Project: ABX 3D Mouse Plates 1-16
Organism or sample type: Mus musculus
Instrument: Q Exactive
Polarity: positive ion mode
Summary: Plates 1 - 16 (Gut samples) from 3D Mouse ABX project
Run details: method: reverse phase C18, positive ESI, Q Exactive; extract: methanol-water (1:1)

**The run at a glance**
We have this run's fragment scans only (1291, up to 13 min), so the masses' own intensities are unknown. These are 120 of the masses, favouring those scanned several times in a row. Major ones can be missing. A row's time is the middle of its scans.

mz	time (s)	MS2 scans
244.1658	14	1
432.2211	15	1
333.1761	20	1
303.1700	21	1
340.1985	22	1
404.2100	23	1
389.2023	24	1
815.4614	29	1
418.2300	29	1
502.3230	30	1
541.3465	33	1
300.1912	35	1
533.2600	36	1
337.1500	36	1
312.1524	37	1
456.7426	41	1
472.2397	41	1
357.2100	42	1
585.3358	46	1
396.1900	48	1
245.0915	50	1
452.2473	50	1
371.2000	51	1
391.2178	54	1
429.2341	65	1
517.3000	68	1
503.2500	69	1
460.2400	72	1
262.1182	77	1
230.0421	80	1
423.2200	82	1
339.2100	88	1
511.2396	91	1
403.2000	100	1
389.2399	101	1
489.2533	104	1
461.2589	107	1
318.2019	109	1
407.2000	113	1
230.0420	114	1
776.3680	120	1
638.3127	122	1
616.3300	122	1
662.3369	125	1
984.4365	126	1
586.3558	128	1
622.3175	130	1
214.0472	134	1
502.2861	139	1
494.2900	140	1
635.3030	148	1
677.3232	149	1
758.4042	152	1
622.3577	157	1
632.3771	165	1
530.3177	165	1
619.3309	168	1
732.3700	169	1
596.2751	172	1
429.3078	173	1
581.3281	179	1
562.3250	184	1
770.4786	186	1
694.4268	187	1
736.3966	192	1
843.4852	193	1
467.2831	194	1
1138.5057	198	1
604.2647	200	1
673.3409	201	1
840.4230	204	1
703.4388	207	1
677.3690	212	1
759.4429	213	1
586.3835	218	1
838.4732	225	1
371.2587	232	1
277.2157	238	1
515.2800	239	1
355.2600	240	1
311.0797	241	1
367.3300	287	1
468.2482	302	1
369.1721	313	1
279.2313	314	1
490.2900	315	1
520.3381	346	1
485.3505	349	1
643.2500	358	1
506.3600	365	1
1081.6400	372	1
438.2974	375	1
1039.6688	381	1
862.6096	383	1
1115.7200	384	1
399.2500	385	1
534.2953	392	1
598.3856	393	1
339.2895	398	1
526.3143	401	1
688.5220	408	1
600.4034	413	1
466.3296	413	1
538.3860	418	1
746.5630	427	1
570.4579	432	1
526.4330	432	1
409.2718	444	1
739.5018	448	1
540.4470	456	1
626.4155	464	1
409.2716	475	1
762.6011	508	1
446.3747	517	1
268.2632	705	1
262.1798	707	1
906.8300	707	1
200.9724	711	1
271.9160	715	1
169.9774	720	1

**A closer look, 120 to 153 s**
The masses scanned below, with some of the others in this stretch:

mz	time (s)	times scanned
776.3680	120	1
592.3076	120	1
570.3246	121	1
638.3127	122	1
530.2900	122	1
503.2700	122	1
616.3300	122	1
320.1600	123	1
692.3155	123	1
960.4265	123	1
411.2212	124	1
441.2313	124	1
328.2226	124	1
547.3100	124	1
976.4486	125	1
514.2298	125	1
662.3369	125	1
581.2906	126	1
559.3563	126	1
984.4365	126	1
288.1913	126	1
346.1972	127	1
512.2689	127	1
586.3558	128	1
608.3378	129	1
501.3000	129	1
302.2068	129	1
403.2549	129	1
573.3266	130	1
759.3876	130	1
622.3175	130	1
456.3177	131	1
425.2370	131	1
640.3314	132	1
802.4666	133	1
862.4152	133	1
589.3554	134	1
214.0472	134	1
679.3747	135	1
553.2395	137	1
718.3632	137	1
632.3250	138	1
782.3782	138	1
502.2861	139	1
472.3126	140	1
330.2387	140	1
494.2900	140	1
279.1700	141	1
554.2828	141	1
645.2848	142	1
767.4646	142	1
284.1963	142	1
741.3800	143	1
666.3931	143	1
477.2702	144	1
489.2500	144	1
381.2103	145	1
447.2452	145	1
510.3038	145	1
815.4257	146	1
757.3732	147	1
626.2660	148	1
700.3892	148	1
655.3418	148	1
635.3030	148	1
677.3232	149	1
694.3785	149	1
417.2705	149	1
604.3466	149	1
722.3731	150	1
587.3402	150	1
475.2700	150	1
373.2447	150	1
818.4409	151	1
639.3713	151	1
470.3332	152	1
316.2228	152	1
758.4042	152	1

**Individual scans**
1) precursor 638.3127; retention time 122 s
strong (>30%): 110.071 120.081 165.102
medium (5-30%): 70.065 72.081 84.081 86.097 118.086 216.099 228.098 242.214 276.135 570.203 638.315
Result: Best ion formula, uncertain: C26H45N7NaO10+. Another ion of the same compound would help confirm this. Confidence 0.65.
Assigned peaks:
- m/z 70.065 C4H8N+
- m/z 72.081 C4H10N+
- m/z 84.081 C5H10N+
- m/z 86.097 C5H12N+
- m/z 110.071 C5H8N3+
- m/z 118.086 C5H12NO2+
- m/z 120.081 C8H10N+
- m/z 165.102 C9H13N2O+
- m/z 638.315 C26H45N7NaO10+ precursor

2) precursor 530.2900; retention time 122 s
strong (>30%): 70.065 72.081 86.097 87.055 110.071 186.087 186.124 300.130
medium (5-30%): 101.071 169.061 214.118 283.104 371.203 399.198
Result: Fragments with one fitting formula: 169.061 C7H9N2O3+, 110.071 C5H8N3+, 101.071 C4H9N2O+, 87.055 C3H7N2O+, 86.097 C5H12N+, 72.081 C4H10N+, 70.065 C4H8N+.

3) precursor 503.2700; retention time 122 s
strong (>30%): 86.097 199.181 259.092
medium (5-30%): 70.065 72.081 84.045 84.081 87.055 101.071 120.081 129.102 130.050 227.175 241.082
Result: Best ion formula, uncertain: C22H39N4O9+. Confidence 0.62.
Assigned peaks:
- m/z 70.065 C4H8N+
- m/z 72.081 C4H10N+
- m/z 84.045 C4H6NO+
- m/z 84.081 C5H10N+
- m/z 86.097 C5H12N+
- m/z 87.055 C3H7N2O+
- m/z 101.071 C4H9N2O+
- m/z 120.081 C8H10N+
- m/z 130.050 C5H8NO3+
- m/z 199.181 C11H23N2O+
- m/z 227.175 C12H23N2O2+
- m/z 241.082 C10H13N2O5+
- m/z 259.092 C10H15N2O6+
Candidates for C22H38N4O9 [M+H]+, with the chance of each:
- CC(C)CC(N)C(=O)NC(CC(C)C)C(=O)NC(CCC(=O)O)C(=O)NC(CCC(=O)O)C(=O)O (in silico), p=14%
- not listed, p=86%

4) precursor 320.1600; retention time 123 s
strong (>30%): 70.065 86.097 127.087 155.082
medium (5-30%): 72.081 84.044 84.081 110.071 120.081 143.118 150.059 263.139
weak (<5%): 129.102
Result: Best ion formula, uncertain: C16H22N3O4+. Confidence 0.72.
Assigned peaks:
- m/z 70.065 C4H8N+
- m/z 72.081 C4H10N+
- m/z 84.044 C4H6NO+
- m/z 84.081 C5H10N+
- m/z 86.097 C5H12N+
- m/z 110.071 C5H8N3+
- m/z 120.081 C8H10N+
- m/z 127.087 C6H11N2O+
- m/z 143.118 C7H15N2O+
- m/z 155.082 C7H11N2O2+
- m/z 263.139 C14H19N2O3+ loss of C2H3NO
Candidates for C16H21N3O4 [M+H]+, with the chance of each:
- Pro-Gly-Phe, O=C(CNC(=O)C1CCCN1)NC(Cc1ccccc1)C(=O)O, p=13%
- Phe-Pro-Gly, NC(Cc1ccccc1)C(=O)N1CCCC1C(=O)NCC(=O)O, p=8%
- Gly-Pro-Phe, NCC(=O)N1CCCC1C(=O)NC(Cc1ccccc1)C(=O)O, p=6%
- not listed, p=73%

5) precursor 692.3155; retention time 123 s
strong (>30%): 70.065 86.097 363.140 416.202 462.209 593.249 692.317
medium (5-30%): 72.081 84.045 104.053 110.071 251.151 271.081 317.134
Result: Best ion formula, uncertain: C28H47N9NaO8S+. Confidence 0.62.
Assigned peaks:
- m/z 70.065 C4H8N+
- m/z 72.081 C4H10N+
- m/z 84.045 C4H6NO+
- m/z 86.097 C5H12N+
- m/z 104.053 C4H10NS+
- m/z 110.071 C5H8N3+
- m/z 251.151 C12H19N4O2+
- m/z 692.317 C28H47N9NaO8S+ precursor

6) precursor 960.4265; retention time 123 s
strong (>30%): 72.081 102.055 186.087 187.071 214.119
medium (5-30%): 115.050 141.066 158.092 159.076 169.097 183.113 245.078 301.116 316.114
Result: Ion C38H62N11O18+, likely [M+H]+ of C38H61N11O18; structure open. Confidence 0.78.
Assigned peaks:
- m/z 72.081 C4H10N+
- m/z 102.055 C4H8NO2+
- m/z 115.050 C4H7N2O2+
- m/z 141.066 C6H9N2O2+
- m/z 158.092 C6H12N3O2+
- m/z 159.076 C6H11N2O3+
- m/z 169.097 C8H13N2O2+
- m/z 183.113 C9H15N2O2+
- m/z 186.087 C7H12N3O3+
- m/z 187.071 C7H11N2O4+
- m/z 214.119 C9H16N3O3+

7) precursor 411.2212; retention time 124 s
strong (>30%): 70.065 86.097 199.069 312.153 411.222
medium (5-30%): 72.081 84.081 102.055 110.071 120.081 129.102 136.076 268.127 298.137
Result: Fragments with one fitting formula: 136.076 C8H10NO+, 120.081 C8H10N+, 110.071 C5H8N3+, 102.055 C4H8NO2+, 86.097 C5H12N+, 84.081 C5H10N+, 72.081 C4H10N+, 70.065 C4H8N+.

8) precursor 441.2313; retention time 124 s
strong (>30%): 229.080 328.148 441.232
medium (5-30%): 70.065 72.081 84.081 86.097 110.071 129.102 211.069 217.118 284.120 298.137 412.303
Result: Best ion formula, uncertain: C18H34N4NaO7+. Confidence 0.51.
Assigned peaks:
- m/z 70.065 C4H8N+
- m/z 72.081 C4H10N+
- m/z 84.081 C5H10N+
- m/z 86.097 C5H12N+
- m/z 110.071 C5H8N3+
- m/z 211.069 C7H12N2NaO4+
- m/z 217.118 C9H17N2O4+
- m/z 229.080 C7H14N2NaO5+
- m/z 298.137 C11H21N3NaO5+
- m/z 328.148 C12H23N3NaO6+
- m/z 441.232 C18H34N4NaO7+ precursor

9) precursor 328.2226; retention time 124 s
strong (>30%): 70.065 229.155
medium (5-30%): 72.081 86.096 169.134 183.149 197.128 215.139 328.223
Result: [M+H]+ of C16H29N3O4; a weak lead is Diprotin B, CC(C)CC(NC(=O)C1CCCN1C(=O)C(N)C(C)C)C(=O)O or something close to it. Confidence 0.52.
Assigned peaks:
- m/z 70.065 C4H8N+
- m/z 72.081 C4H10N+
- m/z 86.096 C5H12N+
- m/z 169.134 C9H17N2O+
- m/z 183.149 C10H19N2O+
- m/z 197.128 C10H17N2O2+
- m/z 215.139 C10H19N2O3+
- m/z 229.155 C11H21N2O3+ loss of C5H9NO
- m/z 328.223 C16H30N3O4+ precursor
Candidates for C16H29N3O4 [M+H]+, with the chance of each:
- Diprotin B, CC(C)CC(NC(=O)C1CCCN1C(=O)C(N)C(C)C)C(=O)O, p=30%
- CCC(C)C(NC(=O)C1CCCN1C(=O)C(N)C(C)C)C(=O)O, p=11%
- not listed, p=59%

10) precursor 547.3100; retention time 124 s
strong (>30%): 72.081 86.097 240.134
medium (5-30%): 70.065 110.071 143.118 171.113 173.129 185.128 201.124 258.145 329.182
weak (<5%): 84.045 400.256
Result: Fragments with one fitting formula: 173.129 C8H17N2O2+, 171.113 C8H15N2O2+, 143.118 C7H15N2O+, 110.071 C5H8N3+, 86.097 C5H12N+, 72.081 C4H10N+, 70.065 C4H8N+.

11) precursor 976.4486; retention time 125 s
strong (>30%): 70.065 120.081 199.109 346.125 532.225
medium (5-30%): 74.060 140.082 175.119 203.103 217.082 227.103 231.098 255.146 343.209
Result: [M+H]+ of C41H61N13O15; a weak lead is CC(N)C(=O)NCC(=O)NC(Cc1ccccc1)C(=O)NC(C)C(=O)NCC(=O)NC(CC(=O)O)C(=O)NC(CC(=O)O)C(=O)NC(C)C(=O)N1CCCC1C(=O)NC(CCCN=C(N)N)C(=O)O or something close to it. A better scan would help confirm this. Confidence 0.50.
Assigned peaks:
- m/z 70.065 C4H8N+
- m/z 74.060 C3H8NO+
- m/z 120.081 C8H10N+
- m/z 140.082 C6H10N3O+
- m/z 175.119 C6H15N4O2+
- m/z 199.109 C9H15N2O3+
- m/z 255.146 C11H19N4O3+
Candidates for C41H61N13O15 [M+H]+, with the chance of each:
- CC(N)C(=O)NCC(=O)NC(Cc1ccccc1)C(=O)NC(C)C(=O)NCC(=O)NC(CC(=O)O)C(=O)NC(CC(=O)O)C(=O)NC(C)C(=O)N1CCCC1C(=O)NC(CCCN=C(N)N)C(=O)O, p=21%
- not listed, p=79%

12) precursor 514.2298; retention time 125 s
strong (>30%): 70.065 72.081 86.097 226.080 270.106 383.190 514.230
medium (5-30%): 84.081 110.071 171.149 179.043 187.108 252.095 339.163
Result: Best ion formula, uncertain: C20H37N5NaO7S+. Another ion of the same compound would help confirm this. Confidence 0.70.
Assigned peaks:
- m/z 70.065 C4H8N+
- m/z 72.081 C4H10N+
- m/z 84.081 C5H10N+
- m/z 86.097 C5H12N+
- m/z 110.071 C5H8N3+
- m/z 171.149 C9H19N2O+
- m/z 179.043 C6H8N2NaO3+
- m/z 187.108 C8H15N2O3+
- m/z 226.080 C7H13N3NaO4+
- m/z 252.095 C9H15N3NaO4+
- m/z 383.190 C15H28N4NaO6+
- m/z 514.230 C20H37N5NaO7S+ precursor

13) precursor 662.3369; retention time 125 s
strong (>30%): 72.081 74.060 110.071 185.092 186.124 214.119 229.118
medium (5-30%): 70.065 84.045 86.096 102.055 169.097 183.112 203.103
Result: Ion C27H48N7O12+, likely [M+H]+ of C27H47N7O12; structure open. Confidence 0.89.
Assigned peaks:
- m/z 70.065 C4H8N+
- m/z 72.081 C4H10N+
- m/z 74.060 C3H8NO+
- m/z 84.045 C4H6NO+
- m/z 86.096 C5H12N+
- m/z 102.055 C4H8NO2+
- m/z 110.071 C5H8N3+
- m/z 169.097 C8H13N2O2+
- m/z 183.112 C9H15N2O2+
- m/z 185.092 C8H13N2O3+
- m/z 186.124 C8H16N3O2+
- m/z 203.103 C8H15N2O4+
- m/z 214.119 C9H16N3O3+
- m/z 229.118 C10H17N2O4+
Candidates for C27H47N7O12 [M+H]+, with the chance of each:
- CC(C)C(NC(=O)C(CCC(=O)O)NC(=O)C(NC(=O)C(NC(=O)C(NC(=O)C(N)CC(N)=O)C(C)C)C(C)O)C(C)O)C(=O)O (in silico), p=20%
- not listed, p=80%

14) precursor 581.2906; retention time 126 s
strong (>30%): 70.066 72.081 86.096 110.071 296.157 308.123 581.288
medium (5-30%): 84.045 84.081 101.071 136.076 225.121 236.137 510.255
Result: Fragments with one fitting formula: 136.076 C8H10NO+, 110.071 C5H8N3+, 101.071 C4H9N2O+, 86.096 C5H12N+, 84.081 C5H10N+, 84.045 C4H6NO+, 72.081 C4H10N+, 70.066 C4H8N+. Ranked ion formulas (unconfirmed): C24H42N6NaO9+ 0.09.

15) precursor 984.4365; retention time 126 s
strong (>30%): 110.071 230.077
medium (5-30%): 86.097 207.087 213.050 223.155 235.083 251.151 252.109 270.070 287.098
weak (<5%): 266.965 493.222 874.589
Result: Fragments with one fitting formula: 110.071 C5H8N3+, 86.097 C5H12N+.

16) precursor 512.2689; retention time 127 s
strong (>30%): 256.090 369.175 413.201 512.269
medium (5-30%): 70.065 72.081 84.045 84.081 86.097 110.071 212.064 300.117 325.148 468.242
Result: Best ion formula, uncertain: C21H39N5NaO8+. Confidence 0.69.
Assigned peaks:
- m/z 70.065 C4H8N+
- m/z 72.081 C4H10N+
- m/z 84.045 C4H6NO+
- m/z 84.081 C5H10N+
- m/z 86.097 C5H12N+
- m/z 110.071 C5H8N3+
- m/z 212.064 C6H11N3NaO4+
- m/z 256.090 C8H15N3NaO5+
- m/z 300.117 C10H19N3NaO6+
- m/z 325.148 C12H22N4NaO5+
- m/z 369.175 C14H26N4NaO6+
- m/z 413.201 C16H30N4NaO7+ loss of C5H9NO
- m/z 468.242 C19H35N5NaO7+ loss of C2H4O
- m/z 512.269 C21H39N5NaO8+ precursor

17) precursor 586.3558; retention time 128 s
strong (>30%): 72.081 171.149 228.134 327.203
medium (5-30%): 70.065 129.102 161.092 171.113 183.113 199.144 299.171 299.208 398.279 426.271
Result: Ion C26H48N7O8+, likely [M+H]+ of C26H47N7O8; structure open. Confidence 0.71.
Assigned peaks:
- m/z 70.065 C4H8N+
- m/z 72.081 C4H10N+
- m/z 161.092 C6H13N2O3+
- m/z 171.113 C8H15N2O2+
- m/z 171.149 C9H19N2O+
- m/z 183.113 C9H15N2O2+
- m/z 199.144 C10H19N2O2+
- m/z 228.134 C10H18N3O3+
- m/z 299.208 C14H27N4O3+
- m/z 426.271 C20H36N5O5+

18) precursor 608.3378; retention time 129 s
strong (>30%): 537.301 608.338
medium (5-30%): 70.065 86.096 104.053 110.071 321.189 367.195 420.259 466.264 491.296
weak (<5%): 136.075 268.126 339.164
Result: Elutes with scan 17, and together they fit one molecule, C26H47N7O8, as [M+H]+ there and [M+Na]+ here. That would make the ion C26H47N7NaO8+.
Assigned peaks:
- m/z 70.065 C4H8N+
- m/z 86.096 C5H12N+
- m/z 110.071 C5H8N3+
- m/z 136.075 C8H10NO+
- m/z 537.301 C23H42N6NaO7+ loss of C3H5NO
- m/z 608.338 C26H47N7NaO8+ precursor

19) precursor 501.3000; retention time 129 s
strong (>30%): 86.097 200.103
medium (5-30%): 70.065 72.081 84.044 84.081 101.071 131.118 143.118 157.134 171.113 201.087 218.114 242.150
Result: Fragments with one fitting formula: 171.113 C8H15N2O2+, 157.134 C8H17N2O+, 143.118 C7H15N2O+, 131.118 C6H15N2O+, 101.071 C4H9N2O+, 86.097 C5H12N+, 84.081 C5H10N+, 84.044 C4H6NO+, 72.081 C4H10N+, 70.065 C4H8N+.

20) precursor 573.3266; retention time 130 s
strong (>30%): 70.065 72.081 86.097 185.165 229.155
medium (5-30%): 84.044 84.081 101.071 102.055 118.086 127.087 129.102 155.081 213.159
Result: Best ion formula, uncertain: C25H45N6O9+. A better scan would help confirm this. Confidence 0.63.
Assigned peaks:
- m/z 70.065 C4H8N+
- m/z 72.081 C4H10N+
- m/z 84.044 C4H6NO+
- m/z 84.081 C5H10N+
- m/z 86.097 C5H12N+
- m/z 101.071 C4H9N2O+
- m/z 102.055 C4H8NO2+
- m/z 118.086 C5H12NO2+
- m/z 127.087 C6H11N2O+
- m/z 155.081 C7H11N2O2+
- m/z 185.165 C10H21N2O+
- m/z 213.159 C11H21N2O2+
- m/z 229.155 C11H21N2O3+

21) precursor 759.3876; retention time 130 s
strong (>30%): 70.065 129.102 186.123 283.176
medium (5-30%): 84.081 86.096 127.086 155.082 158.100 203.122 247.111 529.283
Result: Fragments with one fitting formula: 155.082 C7H11N2O2+, 127.086 C6H11N2O+, 86.096 C5H12N+, 84.081 C5H10N+, 70.065 C4H8N+.

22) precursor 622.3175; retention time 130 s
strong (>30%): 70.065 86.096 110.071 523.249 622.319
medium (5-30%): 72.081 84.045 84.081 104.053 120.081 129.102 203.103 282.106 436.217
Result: Best ion formula, uncertain: C28H44N7O9+. Another ion of the same compound would help confirm this. Confidence 0.55.
Assigned peaks:
- m/z 70.065 C4H8N+
- m/z 72.081 C4H10N+
- m/z 84.045 C4H6NO+
- m/z 84.081 C5H10N+
- m/z 86.096 C5H12N+
- m/z 110.071 C5H8N3+
- m/z 120.081 C8H10N+
- m/z 203.103 C8H15N2O4+
- m/z 523.249 C23H35N6O8+ loss of C5H9NO
- m/z 622.319 C28H44N7O9+ precursor

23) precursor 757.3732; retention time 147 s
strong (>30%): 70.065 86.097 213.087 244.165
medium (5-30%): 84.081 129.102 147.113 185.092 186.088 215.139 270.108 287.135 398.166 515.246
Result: Best ion formula, uncertain: C32H53N8O13+. Confidence 0.69.
Assigned peaks:
- m/z 70.065 C4H8N+
- m/z 84.081 C5H10N+
- m/z 86.097 C5H12N+
- m/z 147.113 C6H15N2O2+
- m/z 185.092 C8H13N2O3+
- m/z 186.088 C7H12N3O3+
- m/z 213.087 C9H13N2O4+
- m/z 215.139 C10H19N2O3+
- m/z 244.165 C11H22N3O3+
- m/z 270.108 C11H16N3O5+

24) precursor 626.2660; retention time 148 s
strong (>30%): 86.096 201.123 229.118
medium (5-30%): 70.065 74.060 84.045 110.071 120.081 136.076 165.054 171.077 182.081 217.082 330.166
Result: [M+H]+ of C27H39N5O12; a weak lead is CC(C)CC(NC(=O)C(N)CC(=O)O)C(=O)NC(C(=O)NC(CC(=O)O)C(=O)NC(Cc1ccc(O)cc1)C(=O)O)C(C)O or something close to it. Confidence 0.52.
Assigned peaks:
- m/z 70.065 C4H8N+
- m/z 74.060 C3H8NO+
- m/z 84.045 C4H6NO+
- m/z 86.096 C5H12N+
- m/z 110.071 C5H8N3+
- m/z 120.081 C8H10N+
- m/z 136.076 C8H10NO+
- m/z 165.054 C9H9O3+
- m/z 171.077 C7H11N2O3+
- m/z 182.081 C9H12NO3+
- m/z 201.123 C9H17N2O3+
- m/z 217.082 C8H13N2O5+
- m/z 229.118 C10H17N2O4+
- m/z 330.166 C14H24N3O6+

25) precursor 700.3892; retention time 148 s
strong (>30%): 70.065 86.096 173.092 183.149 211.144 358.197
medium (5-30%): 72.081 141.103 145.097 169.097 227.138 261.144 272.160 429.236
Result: Ion C31H54N7O11+, likely [M+H]+ of C31H53N7O11; structure open. Confidence 0.79.
Assigned peaks:
- m/z 70.065 C4H8N+
- m/z 72.081 C4H10N+
- m/z 86.096 C5H12N+
- m/z 141.103 C7H13N2O+
- m/z 145.097 C6H13N2O2+
- m/z 169.097 C8H13N2O2+
- m/z 173.092 C7H13N2O3+
- m/z 183.149 C10H19N2O+
- m/z 211.144 C11H19N2O2+
- m/z 227.138 C11H19N2O3+
- m/z 261.144 C11H21N2O5+
- m/z 272.160 C12H22N3O4+
- m/z 429.236 C19H33N4O7+
Candidates for C31H53N7O11 [M+H]+, with the chance of each:
- CC(C)CC(NC(=O)C1CCCN1C(=O)C(C)NC(=O)C(NC(=O)C(C)NC(=O)C(N)C(C)O)C(C)C)C(=O)NC(CCC(=O)O)C(=O)O (in silico), p=13%
- not listed, p=87%

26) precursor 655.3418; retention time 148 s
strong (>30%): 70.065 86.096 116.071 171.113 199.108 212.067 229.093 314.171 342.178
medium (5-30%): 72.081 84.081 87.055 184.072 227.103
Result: Best ion formula, uncertain: C28H47N8O10+. Confidence 0.75.
Assigned peaks:
- m/z 70.065 C4H8N+
- m/z 72.081 C4H10N+
- m/z 84.081 C5H10N+
- m/z 86.096 C5H12N+
- m/z 87.055 C3H7N2O+
- m/z 116.071 C5H10NO2+
- m/z 171.113 C8H15N2O2+
- m/z 184.072 C7H10N3O3+
- m/z 199.108 C9H15N2O3+
- m/z 212.067 C8H10N3O4+
- m/z 227.103 C10H15N2O4+
- m/z 229.093 C8H13N4O4+
- m/z 314.171 C14H24N3O5+
- m/z 342.178 C14H24N5O5+

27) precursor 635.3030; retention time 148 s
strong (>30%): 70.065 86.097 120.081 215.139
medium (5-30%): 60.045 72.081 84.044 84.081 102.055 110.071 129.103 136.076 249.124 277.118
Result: Best ion formula, uncertain: C29H43N6O10+. A better scan would help confirm this. Confidence 0.90.
Assigned peaks:
- m/z 60.045 C2H6NO+
- m/z 70.065 C4H8N+
- m/z 72.081 C4H10N+
- m/z 84.044 C4H6NO+
- m/z 84.081 C5H10N+
- m/z 86.097 C5H12N+
- m/z 102.055 C4H8NO2+
- m/z 110.071 C5H8N3+
- m/z 120.081 C8H10N+
- m/z 136.076 C8H10NO+
- m/z 215.139 C10H19N2O3+
- m/z 249.124 C13H17N2O3+
- m/z 277.118 C14H17N2O4+

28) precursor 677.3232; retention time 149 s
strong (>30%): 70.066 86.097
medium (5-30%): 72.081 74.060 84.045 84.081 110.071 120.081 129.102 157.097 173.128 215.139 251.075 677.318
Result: Fragments with one fitting formula: 157.097 C7H13N2O2+, 120.081 C8H10N+, 110.071 C5H8N3+, 86.097 C5H12N+, 84.081 C5H10N+, 84.045 C4H6NO+, 74.060 C3H8NO+, 72.081 C4H10N+, 70.066 C4H8N+. Ranked ion formulas (unconfirmed): C29H49N4O14+ 0.14.

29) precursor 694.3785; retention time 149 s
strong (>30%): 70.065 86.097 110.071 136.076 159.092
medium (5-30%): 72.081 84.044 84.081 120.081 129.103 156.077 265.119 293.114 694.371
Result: Fragments with one fitting formula: 159.092 C10H11N2+, 156.077 C6H10N3O2+, 136.076 C8H10NO+, 120.081 C8H10N+, 110.071 C5H8N3+, 86.097 C5H12N+, 84.081 C5H10N+, 84.044 C4H6NO+, 72.081 C4H10N+, 70.065 C4H8N+.

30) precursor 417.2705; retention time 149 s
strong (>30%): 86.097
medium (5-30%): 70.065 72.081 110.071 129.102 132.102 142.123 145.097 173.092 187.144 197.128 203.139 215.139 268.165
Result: Ion C19H37N4O6+, likely [M+H]+ of C19H36N4O6; structure open. Confidence 0.88.
Assigned peaks:
- m/z 70.065 C4H8N+
- m/z 72.081 C4H10N+
- m/z 86.097 C5H12N+
- m/z 110.071 C5H8N3+
- m/z 132.102 C6H14NO2+
- m/z 142.123 C8H16NO+
- m/z 145.097 C6H13N2O2+
- m/z 173.092 C7H13N2O3+
- m/z 187.144 C9H19N2O2+
- m/z 197.128 C10H17N2O2+
- m/z 203.139 C9H19N2O3+
- m/z 215.139 C10H19N2O3+
- m/z 268.165 C13H22N3O3+

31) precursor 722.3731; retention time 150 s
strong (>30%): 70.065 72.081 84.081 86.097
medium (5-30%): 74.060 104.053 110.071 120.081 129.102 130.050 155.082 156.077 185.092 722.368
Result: Comes out with scan 25, and together they fit one molecule, C31H53N7O11, as [M+H]+ there and [M+Na]+ here. From this scan alone: Fragments with one fitting formula: 156.077 C6H10N3O2+, 155.082 C7H11N2O2+, 130.050 C5H8NO3+, 120.081 C8H10N+, 110.071 C5H8N3+, 86.097 C5H12N+, 84.081 C5H10N+, 74.060 C3H8NO+, 72.081 C4H10N+, 70.065 C4H8N+.

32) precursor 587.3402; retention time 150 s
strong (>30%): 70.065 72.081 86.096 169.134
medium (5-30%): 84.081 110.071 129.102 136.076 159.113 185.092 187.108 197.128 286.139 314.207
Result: Ion C26H47N6O9+, likely [M+H]+ of C26H46N6O9; structure open. A better scan would help confirm this. Confidence 0.83.
Assigned peaks:
- m/z 70.065 C4H8N+
- m/z 72.081 C4H10N+
- m/z 84.081 C5H10N+
- m/z 86.096 C5H12N+
- m/z 110.071 C5H8N3+
- m/z 136.076 C8H10NO+
- m/z 159.113 C7H15N2O2+
- m/z 169.134 C9H17N2O+
- m/z 185.092 C8H13N2O3+
- m/z 187.108 C8H15N2O3+
- m/z 197.128 C10H17N2O2+
- m/z 286.139 C12H20N3O5+
- m/z 314.207 C15H28N3O4+

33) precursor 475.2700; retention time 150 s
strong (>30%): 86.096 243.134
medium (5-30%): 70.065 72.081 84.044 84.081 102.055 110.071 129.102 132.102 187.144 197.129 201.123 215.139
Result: Best ion formula, uncertain: C28H35N4O3+. Another ion of the same compound would help confirm this. Confidence 0.66.
Assigned peaks:
- m/z 70.065 C4H8N+
- m/z 72.081 C4H10N+
- m/z 84.044 C4H6NO+
- m/z 84.081 C5H10N+
- m/z 86.096 C5H12N+
- m/z 102.055 C4H8NO2+
- m/z 110.071 C5H8N3+
- m/z 132.102 C6H14NO2+
- m/z 187.144 C9H19N2O2+
- m/z 197.129 C10H17N2O2+
- m/z 201.123 C9H17N2O3+
- m/z 215.139 C10H19N2O3+

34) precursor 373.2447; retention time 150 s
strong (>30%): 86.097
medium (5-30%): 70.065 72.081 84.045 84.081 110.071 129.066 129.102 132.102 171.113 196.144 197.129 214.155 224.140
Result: Ion C17H33N4O5+, likely [M+H]+ of C17H32N4O5; structure open. Confidence 0.97.
Assigned peaks:
- m/z 70.065 C4H8N+
- m/z 72.081 C4H10N+
- m/z 84.045 C4H6NO+
- m/z 84.081 C5H10N+
- m/z 86.097 C5H12N+
- m/z 110.071 C5H8N3+
- m/z 129.066 C5H9N2O2+
- m/z 132.102 C6H14NO2+
- m/z 171.113 C8H15N2O2+
- m/z 196.144 C10H18N3O+
- m/z 197.129 C10H17N2O2+
- m/z 214.155 C10H20N3O2+
- m/z 224.140 C11H18N3O2+
Candidates for C17H32N4O5 [M+H]+, with the chance of each:
- Gln-Ile-Leu, CCC(C)C(NC(=O)C(N)CCC(N)=O)C(=O)NC(CC(C)C)C(=O)O, p=8%
- Gln-Leu-Ile, CCC(C)C(NC(=O)C(CC(C)C)NC(=O)C(N)CCC(N)=O)C(=O)O, p=5%
- Gln-Leu-Leu, CC(C)CC(NC(=O)C(CC(C)C)NC(=O)C(N)CCC(N)=O)C(=O)O, p=5%
- not listed, p=82%

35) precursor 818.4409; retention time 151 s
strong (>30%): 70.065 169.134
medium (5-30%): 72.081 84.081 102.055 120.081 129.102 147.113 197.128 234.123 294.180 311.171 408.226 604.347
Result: [M+H]+ of C38H59N9O11; a weak lead is CC(C)C(N)C(=O)NC(CC(=O)O)C(=O)N1CCCC1C(=O)NC(C(=O)NC(CC(N)=O)C(=O)NC(Cc1ccccc1)C(=O)NC(CCCCN)C(=O)O)C(C)C or something close to it. Confidence 0.62.
Assigned peaks:
- m/z 70.065 C4H8N+
- m/z 72.081 C4H10N+
- m/z 84.081 C5H10N+
- m/z 102.055 C4H8NO2+
- m/z 120.081 C8H10N+
- m/z 147.113 C6H15N2O2+
- m/z 169.134 C9H17N2O+
- m/z 197.128 C10H17N2O2+
- m/z 234.123 C12H16N3O2+

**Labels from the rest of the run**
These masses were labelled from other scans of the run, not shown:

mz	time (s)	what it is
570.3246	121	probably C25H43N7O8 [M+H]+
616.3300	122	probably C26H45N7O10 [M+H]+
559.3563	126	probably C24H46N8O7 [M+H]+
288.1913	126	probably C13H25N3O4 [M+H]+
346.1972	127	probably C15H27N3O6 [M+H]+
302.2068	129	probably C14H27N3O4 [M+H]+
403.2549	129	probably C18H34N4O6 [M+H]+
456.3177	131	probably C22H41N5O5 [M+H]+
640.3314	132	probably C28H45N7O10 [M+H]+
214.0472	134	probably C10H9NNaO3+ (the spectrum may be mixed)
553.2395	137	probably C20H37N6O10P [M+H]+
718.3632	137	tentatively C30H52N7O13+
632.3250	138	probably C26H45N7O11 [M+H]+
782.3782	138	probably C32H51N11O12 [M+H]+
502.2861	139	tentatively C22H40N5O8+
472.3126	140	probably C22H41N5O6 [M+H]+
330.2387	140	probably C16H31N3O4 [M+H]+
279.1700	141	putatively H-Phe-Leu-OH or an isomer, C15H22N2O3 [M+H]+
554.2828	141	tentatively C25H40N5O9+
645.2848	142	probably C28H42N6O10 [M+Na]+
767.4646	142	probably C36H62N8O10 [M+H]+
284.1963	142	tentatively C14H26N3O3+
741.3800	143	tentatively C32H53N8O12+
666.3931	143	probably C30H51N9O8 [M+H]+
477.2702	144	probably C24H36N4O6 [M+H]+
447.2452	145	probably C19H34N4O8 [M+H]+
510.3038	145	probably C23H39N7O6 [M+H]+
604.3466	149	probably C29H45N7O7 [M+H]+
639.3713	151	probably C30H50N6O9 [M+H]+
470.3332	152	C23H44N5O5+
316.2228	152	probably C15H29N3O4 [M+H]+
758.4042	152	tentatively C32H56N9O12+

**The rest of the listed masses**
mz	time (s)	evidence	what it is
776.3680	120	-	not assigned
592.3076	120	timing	probably [M+Na]+ of the molecule that gives 570.3246 (C25H43N7O8)
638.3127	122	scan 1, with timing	probably [M+Na]+ of the molecule that gives 616.3300 (C26H45N7O10)
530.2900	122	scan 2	not assigned
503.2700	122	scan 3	tentatively C22H39N4O9+
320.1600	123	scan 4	tentatively C16H22N3O4+
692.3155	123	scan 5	tentatively C28H47N9NaO8S+
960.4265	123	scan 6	probably C38H61N11O18 [M+H]+
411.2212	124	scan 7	not assigned
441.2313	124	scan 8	tentatively C18H34N4NaO7+
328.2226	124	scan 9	tentatively Diprotin B or an isomer, C16H29N3O4 [M+H]+
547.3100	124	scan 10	not assigned
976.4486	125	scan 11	tentatively CC(N)C(=O)NCC(=O)NC(Cc1ccccc1)C(=O)NC(C)C(=O)NCC(=O)NC(CC(=O)O)C(=O)NC(CC(=O)O)C(=O)NC(C)C(=O)N1CCCC1C(=O)NC(CCCN=C(N)N)C(=O)O or an isomer, C41H61N13O15 [M+H]+
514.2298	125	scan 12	tentatively C20H37N5NaO7S+
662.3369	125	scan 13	probably C27H47N7O12 [M+H]+
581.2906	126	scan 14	not assigned
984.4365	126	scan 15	not assigned
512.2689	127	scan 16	tentatively C21H39N5NaO8+
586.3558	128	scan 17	probably C26H47N7O8 [M+H]+
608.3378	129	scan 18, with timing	probably [M+Na]+ of the molecule that gives 586.3558 (C26H47N7O8)
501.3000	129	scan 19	not assigned
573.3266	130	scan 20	tentatively C25H45N6O9+
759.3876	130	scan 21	not assigned
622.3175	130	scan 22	tentatively C28H44N7O9+
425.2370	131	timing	probably [M+Na]+ of the molecule that gives 403.2549 (C18H34N4O6)
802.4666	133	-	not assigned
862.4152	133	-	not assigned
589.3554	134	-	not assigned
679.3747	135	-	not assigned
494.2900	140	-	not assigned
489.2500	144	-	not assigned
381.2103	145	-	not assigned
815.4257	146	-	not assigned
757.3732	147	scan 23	tentatively C32H53N8O13+
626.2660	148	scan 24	tentatively CC(C)CC(NC(=O)C(N)CC(=O)O)C(=O)NC(C(=O)NC(CC(=O)O)C(=O)NC(Cc1ccc(O)cc1)C(=O)O)C(C)O or an isomer, C27H39N5O12 [M+H]+
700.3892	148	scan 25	probably C31H53N7O11 [M+H]+
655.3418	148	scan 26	tentatively C28H47N8O10+
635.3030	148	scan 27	tentatively C29H43N6O10+
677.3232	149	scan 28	not assigned
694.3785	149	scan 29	not assigned
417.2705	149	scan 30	probably C19H36N4O6 [M+H]+
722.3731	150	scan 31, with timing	probably [M+Na]+ of the molecule that gives 700.3892 (C31H53N7O11)
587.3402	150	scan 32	probably C26H46N6O9 [M+H]+
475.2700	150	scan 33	tentatively C28H35N4O3+
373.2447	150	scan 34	probably C17H32N4O5 [M+H]+
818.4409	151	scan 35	tentatively CC(C)C(N)C(=O)NC(CC(=O)O)C(=O)N1CCCC1C(=O)NC(C(=O)NC(CC(N)=O)C(=O)NC(Cc1ccccc1)C(=O)NC(CCCCN)C(=O)O)C(C)C or an isomer, C38H59N9O11 [M+H]+

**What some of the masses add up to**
- At 121 s, 2 masses probably come from one molecule, C25H43N7O8: 570.3246 [M+H]+ and 592.3076 [M+Na]+.
- At 122 s, 2 masses probably come from one molecule, C26H45N7O10: 616.3300 [M+H]+ and 638.3127 [M+Na]+.
- At 128 s, 2 masses probably come from one molecule, C26H47N7O8: 586.3558 [M+H]+ and 608.3378 [M+Na]+.
- At 129 s, 2 masses probably come from one molecule, C18H34N4O6: 403.2549 [M+H]+ and 425.2370 [M+Na]+.
- At 148 s, 2 masses probably come from one molecule, C31H53N7O11: 700.3892 [M+H]+ and 722.3731 [M+Na]+.